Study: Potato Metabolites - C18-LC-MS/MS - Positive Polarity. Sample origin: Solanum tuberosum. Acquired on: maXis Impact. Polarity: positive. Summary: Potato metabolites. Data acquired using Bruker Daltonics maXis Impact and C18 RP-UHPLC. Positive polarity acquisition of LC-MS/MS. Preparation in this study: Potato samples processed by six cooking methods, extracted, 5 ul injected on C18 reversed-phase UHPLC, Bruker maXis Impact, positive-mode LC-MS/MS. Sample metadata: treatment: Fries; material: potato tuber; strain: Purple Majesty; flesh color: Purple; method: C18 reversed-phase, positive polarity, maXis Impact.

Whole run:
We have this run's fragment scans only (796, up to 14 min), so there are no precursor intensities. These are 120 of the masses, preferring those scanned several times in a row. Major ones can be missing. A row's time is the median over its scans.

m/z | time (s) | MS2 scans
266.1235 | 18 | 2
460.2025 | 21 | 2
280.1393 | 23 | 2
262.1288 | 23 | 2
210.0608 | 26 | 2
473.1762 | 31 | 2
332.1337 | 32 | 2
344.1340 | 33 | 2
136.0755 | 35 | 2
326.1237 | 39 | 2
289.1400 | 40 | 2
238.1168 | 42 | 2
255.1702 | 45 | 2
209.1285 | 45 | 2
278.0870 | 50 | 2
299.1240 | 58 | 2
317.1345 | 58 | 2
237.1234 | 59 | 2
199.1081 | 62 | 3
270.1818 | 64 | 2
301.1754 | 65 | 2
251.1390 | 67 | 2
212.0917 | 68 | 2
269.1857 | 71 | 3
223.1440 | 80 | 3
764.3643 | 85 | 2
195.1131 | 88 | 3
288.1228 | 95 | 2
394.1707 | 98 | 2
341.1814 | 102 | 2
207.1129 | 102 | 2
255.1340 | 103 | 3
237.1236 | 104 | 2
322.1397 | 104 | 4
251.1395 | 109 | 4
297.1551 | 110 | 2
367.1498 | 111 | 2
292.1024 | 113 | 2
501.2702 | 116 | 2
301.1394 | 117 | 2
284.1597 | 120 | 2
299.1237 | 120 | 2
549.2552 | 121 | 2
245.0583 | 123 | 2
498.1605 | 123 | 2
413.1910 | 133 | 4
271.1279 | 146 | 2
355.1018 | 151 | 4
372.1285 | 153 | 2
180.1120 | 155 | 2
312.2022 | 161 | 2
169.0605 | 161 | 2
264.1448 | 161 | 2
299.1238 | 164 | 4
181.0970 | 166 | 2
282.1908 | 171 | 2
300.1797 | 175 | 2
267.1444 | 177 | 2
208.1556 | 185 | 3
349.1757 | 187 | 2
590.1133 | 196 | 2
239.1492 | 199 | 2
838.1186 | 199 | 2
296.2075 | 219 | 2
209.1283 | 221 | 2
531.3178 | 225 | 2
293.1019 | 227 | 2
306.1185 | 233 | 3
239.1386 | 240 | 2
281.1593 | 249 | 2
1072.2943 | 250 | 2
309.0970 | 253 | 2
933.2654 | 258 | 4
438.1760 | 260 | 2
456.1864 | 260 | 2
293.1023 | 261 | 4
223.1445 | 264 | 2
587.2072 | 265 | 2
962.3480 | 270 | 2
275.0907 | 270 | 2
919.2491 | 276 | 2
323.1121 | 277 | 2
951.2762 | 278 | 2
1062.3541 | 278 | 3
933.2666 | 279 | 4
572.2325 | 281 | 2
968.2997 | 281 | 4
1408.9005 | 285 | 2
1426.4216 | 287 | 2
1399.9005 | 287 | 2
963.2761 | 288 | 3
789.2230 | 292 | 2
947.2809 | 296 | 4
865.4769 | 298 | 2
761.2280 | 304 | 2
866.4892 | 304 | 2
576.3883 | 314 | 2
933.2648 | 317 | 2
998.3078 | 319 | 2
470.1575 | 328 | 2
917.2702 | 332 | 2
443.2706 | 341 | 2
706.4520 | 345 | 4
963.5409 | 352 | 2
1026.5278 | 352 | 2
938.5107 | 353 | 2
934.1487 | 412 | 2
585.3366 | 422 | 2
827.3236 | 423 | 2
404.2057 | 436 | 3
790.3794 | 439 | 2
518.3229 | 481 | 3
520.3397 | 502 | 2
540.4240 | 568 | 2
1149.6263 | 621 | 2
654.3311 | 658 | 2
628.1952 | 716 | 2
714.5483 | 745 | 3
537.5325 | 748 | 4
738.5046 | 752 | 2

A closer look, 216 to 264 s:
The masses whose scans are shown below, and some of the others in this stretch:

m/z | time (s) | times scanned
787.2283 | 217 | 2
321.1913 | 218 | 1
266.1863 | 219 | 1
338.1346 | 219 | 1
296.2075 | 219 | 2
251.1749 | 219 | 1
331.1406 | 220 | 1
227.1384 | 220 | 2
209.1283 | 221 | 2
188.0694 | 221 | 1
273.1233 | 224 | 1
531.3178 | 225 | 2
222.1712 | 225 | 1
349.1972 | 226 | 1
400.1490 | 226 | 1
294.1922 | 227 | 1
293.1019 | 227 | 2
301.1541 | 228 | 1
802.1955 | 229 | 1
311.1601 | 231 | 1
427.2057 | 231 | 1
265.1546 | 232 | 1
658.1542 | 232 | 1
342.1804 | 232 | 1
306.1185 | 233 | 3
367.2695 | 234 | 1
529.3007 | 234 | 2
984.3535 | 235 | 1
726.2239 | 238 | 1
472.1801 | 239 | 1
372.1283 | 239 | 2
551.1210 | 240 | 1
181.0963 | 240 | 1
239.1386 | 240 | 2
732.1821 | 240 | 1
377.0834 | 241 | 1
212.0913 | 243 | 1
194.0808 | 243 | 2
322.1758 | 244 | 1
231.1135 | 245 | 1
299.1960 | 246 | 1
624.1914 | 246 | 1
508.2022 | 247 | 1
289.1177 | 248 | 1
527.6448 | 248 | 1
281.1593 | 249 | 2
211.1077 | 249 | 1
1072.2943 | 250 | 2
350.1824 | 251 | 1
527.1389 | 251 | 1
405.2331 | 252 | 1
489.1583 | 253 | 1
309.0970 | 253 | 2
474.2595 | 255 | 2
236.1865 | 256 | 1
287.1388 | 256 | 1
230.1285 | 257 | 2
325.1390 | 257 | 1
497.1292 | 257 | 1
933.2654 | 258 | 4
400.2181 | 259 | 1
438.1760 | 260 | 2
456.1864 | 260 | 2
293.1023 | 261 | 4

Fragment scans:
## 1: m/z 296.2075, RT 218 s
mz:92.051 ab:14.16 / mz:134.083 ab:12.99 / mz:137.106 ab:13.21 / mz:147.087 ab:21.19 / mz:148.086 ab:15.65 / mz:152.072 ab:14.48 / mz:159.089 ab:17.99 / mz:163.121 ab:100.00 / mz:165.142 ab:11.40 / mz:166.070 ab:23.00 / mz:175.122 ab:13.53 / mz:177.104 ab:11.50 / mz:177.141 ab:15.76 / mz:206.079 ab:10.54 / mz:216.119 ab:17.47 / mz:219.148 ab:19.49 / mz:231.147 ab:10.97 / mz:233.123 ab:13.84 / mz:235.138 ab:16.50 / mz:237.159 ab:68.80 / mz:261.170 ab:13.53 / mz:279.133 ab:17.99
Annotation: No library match. No formula scored well. Precursor loses H2O + NH3 to 261.170. Low-mass fragments fit 148.086 C8H10N3+, 137.106 C8H13N2+.

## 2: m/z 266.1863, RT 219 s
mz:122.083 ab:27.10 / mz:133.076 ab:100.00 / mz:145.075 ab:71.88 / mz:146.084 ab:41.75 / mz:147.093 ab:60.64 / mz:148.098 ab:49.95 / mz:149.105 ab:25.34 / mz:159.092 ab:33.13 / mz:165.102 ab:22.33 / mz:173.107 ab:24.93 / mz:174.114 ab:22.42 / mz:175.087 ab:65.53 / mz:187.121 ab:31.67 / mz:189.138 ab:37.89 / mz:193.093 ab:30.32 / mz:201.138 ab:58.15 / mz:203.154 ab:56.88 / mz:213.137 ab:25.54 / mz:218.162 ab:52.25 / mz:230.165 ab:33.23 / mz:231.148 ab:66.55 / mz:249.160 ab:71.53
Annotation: Ion formula probably C14H24N3O2+. (p = 0.65).
Peak formulas, by exact mass:
122.083: C7H10N2+•
133.076: C8H9N2+
145.075: C9H9N2+
146.084: C9H10N2+•
165.102: C9H13N2O+
173.107: C11H13N2+
189.138: C12H17N2+ loss of C2H7NO2
201.138: C13H17N2+
203.154: C13H19N2+ loss of CH5NO2
230.165: C14H20N3+ loss of 2 H2O
231.148: C14H19N2O+ loss of H2O + NH3
249.160: C14H21N2O2+ loss of NH3

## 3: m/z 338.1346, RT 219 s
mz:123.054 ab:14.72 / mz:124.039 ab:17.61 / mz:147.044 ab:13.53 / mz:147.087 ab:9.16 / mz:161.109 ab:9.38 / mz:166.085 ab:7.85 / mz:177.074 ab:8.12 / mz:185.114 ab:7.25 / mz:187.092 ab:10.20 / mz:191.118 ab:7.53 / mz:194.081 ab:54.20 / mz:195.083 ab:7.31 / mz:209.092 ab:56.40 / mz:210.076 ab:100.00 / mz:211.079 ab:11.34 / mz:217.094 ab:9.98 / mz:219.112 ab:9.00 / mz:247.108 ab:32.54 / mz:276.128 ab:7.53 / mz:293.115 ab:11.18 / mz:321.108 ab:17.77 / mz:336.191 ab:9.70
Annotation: Ion formula C15H20N3O6+; adduct and structure open. (p = 0.97). Likely class: Carboxylic acids and derivatives.
Peak formulas, by exact mass:
123.054: C6H7N2O+
124.039: C6H6NO2+
147.044: C9H7O2+
166.085: C9H12NO2+
191.118: C11H15N2O+
194.081: C10H12NO3+
209.092: C10H13N2O3+
210.076: C10H12NO4+
219.112: C12H15N2O2+
247.108: C13H15N2O3+ loss of C2H5NO3
321.108: C15H17N2O6+ loss of NH3

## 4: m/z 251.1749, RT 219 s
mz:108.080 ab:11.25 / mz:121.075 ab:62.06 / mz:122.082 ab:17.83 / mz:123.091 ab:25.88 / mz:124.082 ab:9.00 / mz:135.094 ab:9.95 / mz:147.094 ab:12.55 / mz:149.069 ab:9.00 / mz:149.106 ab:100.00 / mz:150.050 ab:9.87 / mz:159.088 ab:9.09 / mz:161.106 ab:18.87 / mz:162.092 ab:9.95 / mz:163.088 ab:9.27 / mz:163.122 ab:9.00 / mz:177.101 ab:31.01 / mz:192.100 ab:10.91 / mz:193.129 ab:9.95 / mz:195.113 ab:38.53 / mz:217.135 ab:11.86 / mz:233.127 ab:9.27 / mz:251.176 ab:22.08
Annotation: Ion formula probably C14H23N2O2+. (p = 0.72).
Peak formulas, by exact mass:
108.080: C7H10N+
121.075: C7H9N2+
123.091: C7H11N2+
149.106: C9H13N2+
161.106: C10H13N2+ loss of C4H10O2
162.092: C10H12NO+ loss of C4H11NO
163.122: C10H15N2+ loss of C4H8O2
195.113: C10H15N2O2+ loss of C4H8
251.176: C14H23N2O2+ precursor

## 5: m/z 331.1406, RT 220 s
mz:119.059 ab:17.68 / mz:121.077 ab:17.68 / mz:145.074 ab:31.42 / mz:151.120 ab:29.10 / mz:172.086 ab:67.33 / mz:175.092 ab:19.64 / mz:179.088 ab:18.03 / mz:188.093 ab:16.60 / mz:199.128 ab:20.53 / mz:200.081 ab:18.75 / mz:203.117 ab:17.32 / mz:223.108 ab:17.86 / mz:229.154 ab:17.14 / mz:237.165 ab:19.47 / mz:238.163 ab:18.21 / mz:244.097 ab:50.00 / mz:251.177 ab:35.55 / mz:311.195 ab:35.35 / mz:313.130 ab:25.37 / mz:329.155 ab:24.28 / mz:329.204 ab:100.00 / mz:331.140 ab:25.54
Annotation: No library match. No formula scored well. Precursor loses H2O to 313.130. Low-mass fragments fit 172.086 C10H10N3+.

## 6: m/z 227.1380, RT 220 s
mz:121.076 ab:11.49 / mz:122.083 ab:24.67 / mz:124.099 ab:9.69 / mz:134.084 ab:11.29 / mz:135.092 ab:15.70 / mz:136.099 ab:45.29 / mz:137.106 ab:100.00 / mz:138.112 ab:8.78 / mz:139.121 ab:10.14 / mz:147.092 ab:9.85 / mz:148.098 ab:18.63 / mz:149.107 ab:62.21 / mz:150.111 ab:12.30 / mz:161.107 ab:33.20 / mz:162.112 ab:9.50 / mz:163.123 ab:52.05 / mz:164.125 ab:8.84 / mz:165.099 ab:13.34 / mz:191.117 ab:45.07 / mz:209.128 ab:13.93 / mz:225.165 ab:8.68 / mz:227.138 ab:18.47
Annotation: Ion C11H19N2O3+, likely [M+H]+ of C11H18N2O3; structure open. (p = 0.99). Likely class: Diazines.
Peak formulas, by exact mass:
121.076: C7H9N2+
122.083: C7H10N2+•
134.084: C8H10N2+•
135.092: C8H11N2+ loss of C3H8O3
136.099: C8H12N2+•
137.106: C8H13N2+ loss of C3H6O3
147.092: C9H11N2+
148.098: C9H12N2+•
149.107: C9H13N2+ loss of C2H6O3
161.107: C10H13N2+
163.123: C10H15N2+ loss of CH2O2 + H2O
191.117: C11H15N2O+ loss of 2 H2O
209.128: C11H17N2O2+ loss of H2O
227.138: C11H19N2O3+ precursor

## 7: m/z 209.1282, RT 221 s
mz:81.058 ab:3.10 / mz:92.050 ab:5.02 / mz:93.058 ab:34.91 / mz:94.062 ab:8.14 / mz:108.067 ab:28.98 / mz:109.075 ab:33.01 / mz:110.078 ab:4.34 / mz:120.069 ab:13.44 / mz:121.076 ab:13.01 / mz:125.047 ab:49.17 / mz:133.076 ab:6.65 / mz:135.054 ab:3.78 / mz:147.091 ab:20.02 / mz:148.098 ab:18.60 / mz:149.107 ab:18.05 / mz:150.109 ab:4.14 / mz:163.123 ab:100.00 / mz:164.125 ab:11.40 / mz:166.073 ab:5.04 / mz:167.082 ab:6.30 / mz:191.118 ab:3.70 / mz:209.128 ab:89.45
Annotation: Elutes with scan 6, and together they fit one molecule, C11H18N2O3, as [M+H]+ there and [M+H-H2O]+ here. The ion is then C11H17N2O2+.
Peak formulas, by exact mass:
92.050: C6H6N+
93.058: C6H7N+•
108.067: C6H8N2+•
109.075: C6H9N2+
121.076: C7H9N2+ loss of C4H8O2
125.047: C6H7NO2+•
133.076: C8H9N2+ loss of C3H8O2
147.091: C9H11N2+ loss of C2H6O2
149.107: C9H13N2+ loss of C2H4O2
163.123: C10H15N2+ loss of CH2O2
167.082: C8H11N2O2+ loss of C3H6
209.128: C11H17N2O2+ precursor

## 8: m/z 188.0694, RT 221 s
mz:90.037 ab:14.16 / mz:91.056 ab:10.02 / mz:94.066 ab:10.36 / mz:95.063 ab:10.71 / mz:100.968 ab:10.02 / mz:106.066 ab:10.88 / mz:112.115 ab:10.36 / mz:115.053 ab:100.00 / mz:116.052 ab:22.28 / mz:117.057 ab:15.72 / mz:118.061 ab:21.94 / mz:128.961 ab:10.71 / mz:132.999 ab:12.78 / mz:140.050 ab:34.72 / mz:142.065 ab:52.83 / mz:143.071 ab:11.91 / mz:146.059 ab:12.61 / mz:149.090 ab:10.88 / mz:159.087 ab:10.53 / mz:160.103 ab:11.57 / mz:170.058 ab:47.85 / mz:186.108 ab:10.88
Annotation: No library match. No formula scored well. Precursor loses H2O to 170.058, C2H2O to 146.059, CH2O2 to 142.065. Low-mass fragments fit 142.065 C10H8N+, 94.066 C6H8N+.

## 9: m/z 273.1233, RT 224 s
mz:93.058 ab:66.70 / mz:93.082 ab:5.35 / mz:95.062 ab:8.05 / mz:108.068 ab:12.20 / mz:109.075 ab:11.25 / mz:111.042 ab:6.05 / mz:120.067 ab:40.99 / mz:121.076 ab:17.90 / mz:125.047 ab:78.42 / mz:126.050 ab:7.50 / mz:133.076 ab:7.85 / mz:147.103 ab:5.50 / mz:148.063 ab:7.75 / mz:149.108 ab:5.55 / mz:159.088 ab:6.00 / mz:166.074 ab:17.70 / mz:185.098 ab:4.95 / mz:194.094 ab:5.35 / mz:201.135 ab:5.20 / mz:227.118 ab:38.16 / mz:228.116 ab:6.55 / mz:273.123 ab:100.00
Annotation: Ion C15H17N2O3+, likely [M+H]+ of C15H16N2O3; structure open. (p = 0.91).
Peak formulas, by exact mass:
93.058: C6H7N+•
108.068: C6H8N2+•
109.075: C6H9N2+
120.067: C7H8N2+•
121.076: C7H9N2+
125.047: C6H7NO2+•
133.076: C8H9N2+
149.108: C9H13N2+
166.074: C8H10N2O2+•
227.118: C14H15N2O+ loss of CH2O2
273.123: C15H17N2O3+ precursor

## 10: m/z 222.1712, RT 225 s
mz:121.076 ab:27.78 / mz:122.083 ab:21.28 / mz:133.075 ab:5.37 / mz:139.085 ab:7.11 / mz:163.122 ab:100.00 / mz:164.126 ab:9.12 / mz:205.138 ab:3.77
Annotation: Ion C11H20N5+, likely [M+H]+ of C11H19N5; structure open. (p = 0.98). Likely class: Diazines.
Peak formulas, by exact mass:
121.076: C7H9N2+
122.083: C7H10N2+•
133.075: C8H9N2+ loss of C3H11N3
163.122: C10H15N2+ loss of CH5N3

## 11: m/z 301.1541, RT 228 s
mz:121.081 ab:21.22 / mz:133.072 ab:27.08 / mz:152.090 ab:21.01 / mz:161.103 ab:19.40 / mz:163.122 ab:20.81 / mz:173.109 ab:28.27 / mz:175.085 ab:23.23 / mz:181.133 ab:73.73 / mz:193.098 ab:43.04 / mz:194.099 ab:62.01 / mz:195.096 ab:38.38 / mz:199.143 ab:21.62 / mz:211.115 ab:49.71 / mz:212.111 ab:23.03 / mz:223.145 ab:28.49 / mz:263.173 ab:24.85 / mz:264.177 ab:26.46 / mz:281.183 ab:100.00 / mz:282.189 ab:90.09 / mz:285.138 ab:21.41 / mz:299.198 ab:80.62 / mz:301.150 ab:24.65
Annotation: Ion formula probably C17H21N2O3+. Much of the strong signal is not assigned to this ion.

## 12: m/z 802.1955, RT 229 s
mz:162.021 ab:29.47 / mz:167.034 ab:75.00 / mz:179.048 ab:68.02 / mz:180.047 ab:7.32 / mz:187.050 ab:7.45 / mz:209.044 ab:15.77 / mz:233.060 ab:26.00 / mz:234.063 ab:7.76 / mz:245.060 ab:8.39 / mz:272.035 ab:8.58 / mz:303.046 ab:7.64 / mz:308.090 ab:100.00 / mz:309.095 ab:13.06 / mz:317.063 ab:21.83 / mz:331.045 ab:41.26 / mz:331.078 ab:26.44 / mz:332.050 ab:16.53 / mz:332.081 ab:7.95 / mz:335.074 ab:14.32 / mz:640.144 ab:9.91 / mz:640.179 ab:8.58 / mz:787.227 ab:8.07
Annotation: Ion C32H40N3O19S+, likely [M+H]+ of C32H39N3O19S; structure open. (p = 0.93). Likely class: Carboxylic acids and derivatives.
Peak formulas, by exact mass:
167.034: C8H7O4+
180.047: C9H10NOS+
187.050: C10H7N2O2+
209.044: C10H9O5+
233.060: C16H9O2+
272.035: C5H10N3O10+
331.045: C16H11O8+
640.144: C26H30N3O14S+

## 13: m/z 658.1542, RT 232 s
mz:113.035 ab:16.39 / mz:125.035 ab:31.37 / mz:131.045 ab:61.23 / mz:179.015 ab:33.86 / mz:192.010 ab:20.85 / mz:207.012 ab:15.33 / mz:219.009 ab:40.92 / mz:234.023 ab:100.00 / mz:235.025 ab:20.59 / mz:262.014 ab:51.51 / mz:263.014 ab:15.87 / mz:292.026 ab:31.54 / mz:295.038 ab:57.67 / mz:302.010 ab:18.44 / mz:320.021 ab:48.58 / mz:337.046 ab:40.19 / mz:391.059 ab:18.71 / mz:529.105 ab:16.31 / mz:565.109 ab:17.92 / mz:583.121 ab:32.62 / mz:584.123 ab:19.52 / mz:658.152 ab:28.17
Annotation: Ion formula probably C26H32N3O15S+. (p = 0.59).
Peak formulas, by exact mass:
113.035: C4H5N2O2+
125.035: C5H5N2O2+
131.045: C4H7N2O3+
179.015: C9H7O2S+
219.009: C2H7N2O10+
234.023: C11H8NO3S+
262.014: C3H8N3O11+
263.014: C7H7N2O9+
337.046: C17H9N2O6+
565.109: C24H25N2O12S+ loss of C2H7NO3
583.121: C24H27N2O13S+ loss of C2H5NO2
658.152: C26H32N3O15S+ precursor

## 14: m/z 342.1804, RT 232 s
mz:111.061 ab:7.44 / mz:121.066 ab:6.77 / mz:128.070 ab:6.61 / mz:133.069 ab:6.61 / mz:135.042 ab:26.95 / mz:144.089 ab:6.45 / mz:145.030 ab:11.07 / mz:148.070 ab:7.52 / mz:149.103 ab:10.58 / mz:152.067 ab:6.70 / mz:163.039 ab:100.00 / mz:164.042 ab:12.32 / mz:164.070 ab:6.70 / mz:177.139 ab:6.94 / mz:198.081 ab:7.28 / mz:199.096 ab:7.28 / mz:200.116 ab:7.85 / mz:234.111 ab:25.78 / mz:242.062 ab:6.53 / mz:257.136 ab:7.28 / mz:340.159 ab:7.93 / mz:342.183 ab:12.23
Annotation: Ion formula probably C19H24N3O3+. (p = 0.59).
Peak formulas, by exact mass:
128.070: C6H10NO2+
135.042: C6H5N3O+•
163.039: C9H7O3+
164.070: C9H10NO2+
177.139: C11H17N2+
234.111: C13H16NO3+
342.183: C19H24N3O3+ precursor

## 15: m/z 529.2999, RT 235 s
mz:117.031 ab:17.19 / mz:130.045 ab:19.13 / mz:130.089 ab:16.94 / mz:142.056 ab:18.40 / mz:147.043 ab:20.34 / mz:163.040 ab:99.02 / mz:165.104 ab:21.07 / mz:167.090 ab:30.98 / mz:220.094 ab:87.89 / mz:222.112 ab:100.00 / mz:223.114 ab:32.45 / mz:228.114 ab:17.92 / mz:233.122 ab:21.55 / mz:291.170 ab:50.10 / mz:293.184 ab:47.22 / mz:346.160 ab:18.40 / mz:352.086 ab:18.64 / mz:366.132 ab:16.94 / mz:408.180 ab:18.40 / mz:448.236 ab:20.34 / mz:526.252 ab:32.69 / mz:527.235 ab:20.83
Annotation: Ion C28H41N4O6+, likely [M+H]+ of C28H40N4O6; structure open. This scan alone may not settle the call. (p = 0.86).
Chance of each structure for C28H40N4O6 [M+H]+:
O=C(C=Cc1ccc(O)c(O)c1)NCCCNCCCCNCCCNC(=O)CCc1ccc(O)c(O)c1 (in silico) 15%
not listed 85%
Peak formulas, by exact mass:
147.043: C9H7O2+
222.112: C12H16NO3+
291.170: C16H23N2O3+
293.184: C16H25N2O3+
448.236: C27H32N2O4+•

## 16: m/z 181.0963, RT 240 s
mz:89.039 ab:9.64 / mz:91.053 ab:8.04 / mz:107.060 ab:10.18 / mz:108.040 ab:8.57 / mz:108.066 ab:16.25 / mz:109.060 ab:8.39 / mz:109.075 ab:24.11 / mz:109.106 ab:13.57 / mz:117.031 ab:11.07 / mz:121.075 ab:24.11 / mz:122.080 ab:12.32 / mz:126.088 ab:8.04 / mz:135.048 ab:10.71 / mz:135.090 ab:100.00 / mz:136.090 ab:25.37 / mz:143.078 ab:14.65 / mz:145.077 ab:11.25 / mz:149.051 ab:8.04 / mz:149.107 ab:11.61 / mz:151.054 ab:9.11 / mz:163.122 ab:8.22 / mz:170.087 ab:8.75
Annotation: Ion formula C9H13N2O2+; adduct and structure open. This scan alone may not settle the call.

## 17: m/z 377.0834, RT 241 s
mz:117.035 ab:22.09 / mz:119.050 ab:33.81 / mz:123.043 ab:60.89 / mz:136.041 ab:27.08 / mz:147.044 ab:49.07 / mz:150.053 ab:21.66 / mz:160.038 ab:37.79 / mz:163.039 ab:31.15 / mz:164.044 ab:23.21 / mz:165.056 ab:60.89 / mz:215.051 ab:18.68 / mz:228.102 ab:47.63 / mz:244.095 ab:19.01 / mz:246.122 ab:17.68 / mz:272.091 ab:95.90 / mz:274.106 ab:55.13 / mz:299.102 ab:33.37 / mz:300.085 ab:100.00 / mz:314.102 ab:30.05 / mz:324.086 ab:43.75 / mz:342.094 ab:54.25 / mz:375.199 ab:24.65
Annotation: Ion formula C16H18NaO9+; adduct and structure open. This ion alone may not settle the call.

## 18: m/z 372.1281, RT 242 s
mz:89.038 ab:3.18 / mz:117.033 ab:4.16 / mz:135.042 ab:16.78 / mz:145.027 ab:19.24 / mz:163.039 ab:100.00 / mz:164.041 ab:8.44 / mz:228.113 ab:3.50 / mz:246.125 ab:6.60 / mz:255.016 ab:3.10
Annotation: Ion formula probably C16H22NO9+. This ion alone may not settle the call. (p = 0.73).
Peak formulas, by exact mass:
117.033: C8H5O+
163.039: C9H7O3+

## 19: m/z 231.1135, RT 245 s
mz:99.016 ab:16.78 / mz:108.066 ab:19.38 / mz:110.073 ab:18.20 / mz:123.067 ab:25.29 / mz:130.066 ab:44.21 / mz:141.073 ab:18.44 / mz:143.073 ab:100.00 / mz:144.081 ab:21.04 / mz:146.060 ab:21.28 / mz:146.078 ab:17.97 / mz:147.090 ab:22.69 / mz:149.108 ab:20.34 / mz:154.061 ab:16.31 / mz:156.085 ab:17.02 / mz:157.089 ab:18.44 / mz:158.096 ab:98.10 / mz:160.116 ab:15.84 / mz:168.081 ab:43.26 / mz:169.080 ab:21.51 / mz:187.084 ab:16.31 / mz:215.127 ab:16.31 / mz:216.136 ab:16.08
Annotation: Ion formula probably C13H15N2O2+.

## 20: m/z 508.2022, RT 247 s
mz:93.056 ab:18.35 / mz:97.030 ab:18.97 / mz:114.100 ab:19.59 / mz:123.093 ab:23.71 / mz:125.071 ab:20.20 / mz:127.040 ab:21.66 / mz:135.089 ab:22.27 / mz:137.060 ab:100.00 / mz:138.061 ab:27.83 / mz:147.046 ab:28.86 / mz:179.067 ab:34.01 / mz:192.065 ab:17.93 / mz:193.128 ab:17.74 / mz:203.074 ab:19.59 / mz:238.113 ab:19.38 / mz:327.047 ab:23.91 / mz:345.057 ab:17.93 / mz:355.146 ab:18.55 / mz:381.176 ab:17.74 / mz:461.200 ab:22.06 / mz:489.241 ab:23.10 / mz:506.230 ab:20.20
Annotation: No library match. No formula scored well. Low-mass fragments fit 137.060 C8H9O2+, 125.071 C6H9N2O+.

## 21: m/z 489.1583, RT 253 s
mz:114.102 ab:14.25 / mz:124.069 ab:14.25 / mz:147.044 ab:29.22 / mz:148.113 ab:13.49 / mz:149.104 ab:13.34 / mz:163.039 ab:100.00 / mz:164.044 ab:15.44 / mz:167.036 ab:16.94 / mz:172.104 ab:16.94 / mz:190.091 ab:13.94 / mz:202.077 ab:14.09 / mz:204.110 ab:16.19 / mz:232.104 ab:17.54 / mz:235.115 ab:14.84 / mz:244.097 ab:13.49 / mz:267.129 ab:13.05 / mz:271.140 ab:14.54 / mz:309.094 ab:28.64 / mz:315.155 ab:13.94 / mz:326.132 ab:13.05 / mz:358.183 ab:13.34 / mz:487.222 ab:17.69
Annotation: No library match. No formula scored well. Precursor loses C6H12O6 to 309.094. Low-mass fragments fit 114.102 C5H12N3+.

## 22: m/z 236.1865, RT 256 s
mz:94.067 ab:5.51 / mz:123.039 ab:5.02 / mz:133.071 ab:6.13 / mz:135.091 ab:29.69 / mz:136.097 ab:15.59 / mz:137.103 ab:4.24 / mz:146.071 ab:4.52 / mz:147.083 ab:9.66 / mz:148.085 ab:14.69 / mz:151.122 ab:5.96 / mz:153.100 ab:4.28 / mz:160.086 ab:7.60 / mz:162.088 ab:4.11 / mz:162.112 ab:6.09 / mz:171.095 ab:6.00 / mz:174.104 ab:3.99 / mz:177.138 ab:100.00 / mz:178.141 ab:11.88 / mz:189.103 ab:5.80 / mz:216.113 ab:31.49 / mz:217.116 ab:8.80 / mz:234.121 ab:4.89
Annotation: Ion formula probably C12H22N5+. The call may need more than this one scan. (p = 0.74).
Peak formulas, by exact mass:
135.091: C8H11N2+
151.122: C9H15N2+ loss of C3H7N3
177.138: C11H17N2+ loss of CH5N3

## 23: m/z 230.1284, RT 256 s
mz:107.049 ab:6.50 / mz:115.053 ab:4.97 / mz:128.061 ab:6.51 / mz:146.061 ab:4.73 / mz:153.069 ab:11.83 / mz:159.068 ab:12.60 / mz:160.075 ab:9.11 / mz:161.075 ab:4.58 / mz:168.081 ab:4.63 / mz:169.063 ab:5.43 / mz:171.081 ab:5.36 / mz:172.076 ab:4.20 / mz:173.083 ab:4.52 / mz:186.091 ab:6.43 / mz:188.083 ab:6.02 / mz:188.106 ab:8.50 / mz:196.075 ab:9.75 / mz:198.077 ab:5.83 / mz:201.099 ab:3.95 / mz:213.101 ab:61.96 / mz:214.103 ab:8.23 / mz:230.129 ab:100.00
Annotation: Ion C13H16N3O+, likely [M+H]+ of C13H15N3O; structure open. (p = 0.94).
Peak formulas, by exact mass:
107.049: C7H7O+
128.061: C10H8+•
146.061: C9H8NO+ loss of C4H8N2
153.069: C12H9+ loss of CH7N3O
159.068: C10H9NO+•
160.075: C10H10NO+ loss of C3H6N2
168.081: C12H10N+ loss of CH6N2O
172.076: C11H10NO+ loss of C2H6N2
186.091: C12H12NO+ loss of CH4N2
188.106: C12H14NO+ loss of CH2N2
213.101: C13H13N2O+ loss of NH3
230.129: C13H16N3O+ precursor

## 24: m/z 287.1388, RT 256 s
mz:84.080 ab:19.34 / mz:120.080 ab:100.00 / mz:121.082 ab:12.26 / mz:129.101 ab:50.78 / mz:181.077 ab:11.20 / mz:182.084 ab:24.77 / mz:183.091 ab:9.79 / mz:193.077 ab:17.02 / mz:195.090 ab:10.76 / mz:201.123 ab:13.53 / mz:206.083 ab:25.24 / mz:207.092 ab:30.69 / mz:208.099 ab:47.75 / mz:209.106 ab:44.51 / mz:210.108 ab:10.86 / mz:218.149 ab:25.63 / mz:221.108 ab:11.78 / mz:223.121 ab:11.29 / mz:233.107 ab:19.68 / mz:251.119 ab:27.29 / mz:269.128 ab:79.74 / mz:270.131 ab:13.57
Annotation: Ion C16H19N2O3+, likely [M+H]+ of C16H18N2O3; structure open. (p = 0.94). Likely class: Harmala alkaloids.
Chance of each structure for C16H18N2O3 [M+H]+:
5-(9H-pyrido[3,4-b]indol-1-yl)pentane-1,2,5-triol, OCC(O)CCC(O)c1nccc2c1[nH]c1ccccc12 (in silico) 7%
CC(C(O)CO)C(O)c1nccc2c1[nH]c1ccccc12 (in silico) 5%
OCC(O)C(O)CCc1nccc2c1[nH]c1ccccc12 (in silico) 3%
not listed 85%
Peak formulas, by exact mass:
84.080: C5H10N+
120.080: C8H10N+
181.077: C12H9N2+
182.084: C12H10N2+•
183.091: C12H11N2+
195.090: C10H13NO3+•
206.083: C14H10N2+•
207.092: C14H11N2+
208.099: C14H12N2+•
209.106: C14H13N2+ loss of C2H6O3
221.108: C15H13N2+
223.121: C12H17NO3+•
233.107: C16H13N2+ loss of 3 H2O
251.119: C16H15N2O+ loss of 2 H2O
269.128: C16H17N2O2+ loss of H2O

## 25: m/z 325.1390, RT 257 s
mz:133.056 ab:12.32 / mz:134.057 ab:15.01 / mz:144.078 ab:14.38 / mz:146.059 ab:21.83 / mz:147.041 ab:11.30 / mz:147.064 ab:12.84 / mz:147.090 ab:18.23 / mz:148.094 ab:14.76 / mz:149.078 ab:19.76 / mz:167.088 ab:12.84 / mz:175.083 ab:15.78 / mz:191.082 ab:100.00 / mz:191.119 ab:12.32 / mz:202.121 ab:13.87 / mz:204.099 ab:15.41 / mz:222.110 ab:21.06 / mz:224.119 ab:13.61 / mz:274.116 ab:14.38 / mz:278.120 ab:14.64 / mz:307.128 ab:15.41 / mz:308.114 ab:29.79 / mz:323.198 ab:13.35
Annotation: Ion C15H21N2O6+, likely [M+H]+ of C15H20N2O6; structure open. (p = 0.80).
Peak formulas, by exact mass:
146.059: C9H8NO+
147.064: C6H11O4+
191.082: C10H11N2O2+
202.121: C13H16NO+
274.116: C11H18N2O6+•
307.128: C15H19N2O5+ loss of H2O
308.114: C15H18NO6+ loss of NH3

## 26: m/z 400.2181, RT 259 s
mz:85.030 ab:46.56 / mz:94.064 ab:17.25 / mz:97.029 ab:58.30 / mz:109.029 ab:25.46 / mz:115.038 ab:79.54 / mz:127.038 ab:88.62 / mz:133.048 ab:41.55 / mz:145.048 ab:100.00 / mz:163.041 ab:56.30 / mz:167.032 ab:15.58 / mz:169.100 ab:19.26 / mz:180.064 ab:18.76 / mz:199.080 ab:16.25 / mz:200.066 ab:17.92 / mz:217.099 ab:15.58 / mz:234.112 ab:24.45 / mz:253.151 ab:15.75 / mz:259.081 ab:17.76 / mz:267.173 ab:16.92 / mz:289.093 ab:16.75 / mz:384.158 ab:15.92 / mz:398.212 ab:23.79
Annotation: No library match. No formula scored well. Low-mass fragments fit 115.038 C5H7O3+, 109.029 C6H5O2+, 97.029 C5H5O2+.

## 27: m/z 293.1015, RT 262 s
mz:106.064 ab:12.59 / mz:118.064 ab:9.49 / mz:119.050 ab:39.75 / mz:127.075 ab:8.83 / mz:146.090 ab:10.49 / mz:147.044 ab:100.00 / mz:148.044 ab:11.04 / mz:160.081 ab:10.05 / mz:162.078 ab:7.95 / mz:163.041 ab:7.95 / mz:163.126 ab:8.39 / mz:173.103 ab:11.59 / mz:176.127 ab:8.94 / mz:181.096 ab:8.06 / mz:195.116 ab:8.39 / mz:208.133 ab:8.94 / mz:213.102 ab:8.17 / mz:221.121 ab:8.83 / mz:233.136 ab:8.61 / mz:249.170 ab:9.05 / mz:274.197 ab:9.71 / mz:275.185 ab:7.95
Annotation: Ion formula C15H17O6+; adduct and structure open. (p = 0.95).
Peak formulas, by exact mass:
119.050: C8H7O+
127.075: C7H11O2+
147.044: C9H7O2+

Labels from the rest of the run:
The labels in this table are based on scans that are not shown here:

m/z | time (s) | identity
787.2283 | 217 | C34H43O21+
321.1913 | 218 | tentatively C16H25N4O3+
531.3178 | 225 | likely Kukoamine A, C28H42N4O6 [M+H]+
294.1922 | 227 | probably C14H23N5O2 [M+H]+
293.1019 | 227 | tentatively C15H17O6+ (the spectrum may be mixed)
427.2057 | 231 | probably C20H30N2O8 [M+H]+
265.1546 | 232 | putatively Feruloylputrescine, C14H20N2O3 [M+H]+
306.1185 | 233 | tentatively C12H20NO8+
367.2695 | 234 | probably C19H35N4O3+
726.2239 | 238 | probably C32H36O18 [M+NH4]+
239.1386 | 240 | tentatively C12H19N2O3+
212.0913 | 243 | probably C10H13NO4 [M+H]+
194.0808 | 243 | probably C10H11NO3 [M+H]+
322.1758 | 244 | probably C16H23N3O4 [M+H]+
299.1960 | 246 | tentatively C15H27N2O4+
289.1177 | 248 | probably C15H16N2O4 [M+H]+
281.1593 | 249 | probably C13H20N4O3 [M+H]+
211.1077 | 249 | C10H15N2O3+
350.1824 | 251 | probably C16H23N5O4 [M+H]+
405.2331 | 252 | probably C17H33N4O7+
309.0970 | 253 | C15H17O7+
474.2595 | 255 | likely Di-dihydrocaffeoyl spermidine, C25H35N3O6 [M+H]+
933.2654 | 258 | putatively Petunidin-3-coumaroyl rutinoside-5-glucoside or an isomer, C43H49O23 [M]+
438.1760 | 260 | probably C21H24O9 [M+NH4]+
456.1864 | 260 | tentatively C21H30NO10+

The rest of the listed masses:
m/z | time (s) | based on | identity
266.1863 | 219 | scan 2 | tentatively C14H24N3O2+
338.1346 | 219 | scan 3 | C15H20N3O6+
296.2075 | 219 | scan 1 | unassigned
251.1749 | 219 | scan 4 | tentatively C14H23N2O2+
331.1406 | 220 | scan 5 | unassigned
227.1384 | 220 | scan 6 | probably C11H18N2O3 [M+H]+
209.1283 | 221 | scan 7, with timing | probably [M+H-H2O]+ of the molecule that gives 227.1384 (C11H18N2O3)
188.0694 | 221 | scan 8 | unassigned
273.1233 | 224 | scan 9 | probably C15H16N2O3 [M+H]+
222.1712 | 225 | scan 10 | probably C11H19N5 [M+H]+
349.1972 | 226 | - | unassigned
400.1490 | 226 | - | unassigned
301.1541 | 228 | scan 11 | tentatively C17H21N2O3+ (the spectrum may be mixed)
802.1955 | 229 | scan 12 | probably C32H39N3O19S [M+H]+
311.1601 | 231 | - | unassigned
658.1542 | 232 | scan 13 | tentatively C26H32N3O15S+
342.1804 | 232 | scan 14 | tentatively C19H24N3O3+
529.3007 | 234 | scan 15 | probably C28H40N4O6 [M+H]+
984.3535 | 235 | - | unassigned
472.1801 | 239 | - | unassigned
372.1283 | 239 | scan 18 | tentatively C16H22NO9+
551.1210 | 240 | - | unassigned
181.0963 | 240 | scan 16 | probably C9H13N2O2+
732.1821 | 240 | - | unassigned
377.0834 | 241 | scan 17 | probably C16H18NaO9+
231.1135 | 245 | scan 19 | tentatively C13H15N2O2+
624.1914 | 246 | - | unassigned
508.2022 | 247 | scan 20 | unassigned
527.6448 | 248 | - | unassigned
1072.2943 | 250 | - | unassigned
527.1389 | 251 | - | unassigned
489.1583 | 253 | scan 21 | unassigned
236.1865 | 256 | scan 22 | tentatively C12H22N5+
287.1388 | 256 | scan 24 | probably C16H18N2O3 [M+H]+
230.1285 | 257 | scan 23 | probably C13H15N3O [M+H]+
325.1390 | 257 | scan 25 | probably C15H20N2O6 [M+H]+
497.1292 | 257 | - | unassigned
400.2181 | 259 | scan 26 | unassigned
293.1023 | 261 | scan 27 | C15H17O6+

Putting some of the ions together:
- At 220 s, 2 masses probably come from one molecule, C11H18N2O3: 227.1384 [M+H]+ and 209.1283 [M+H-H2O]+.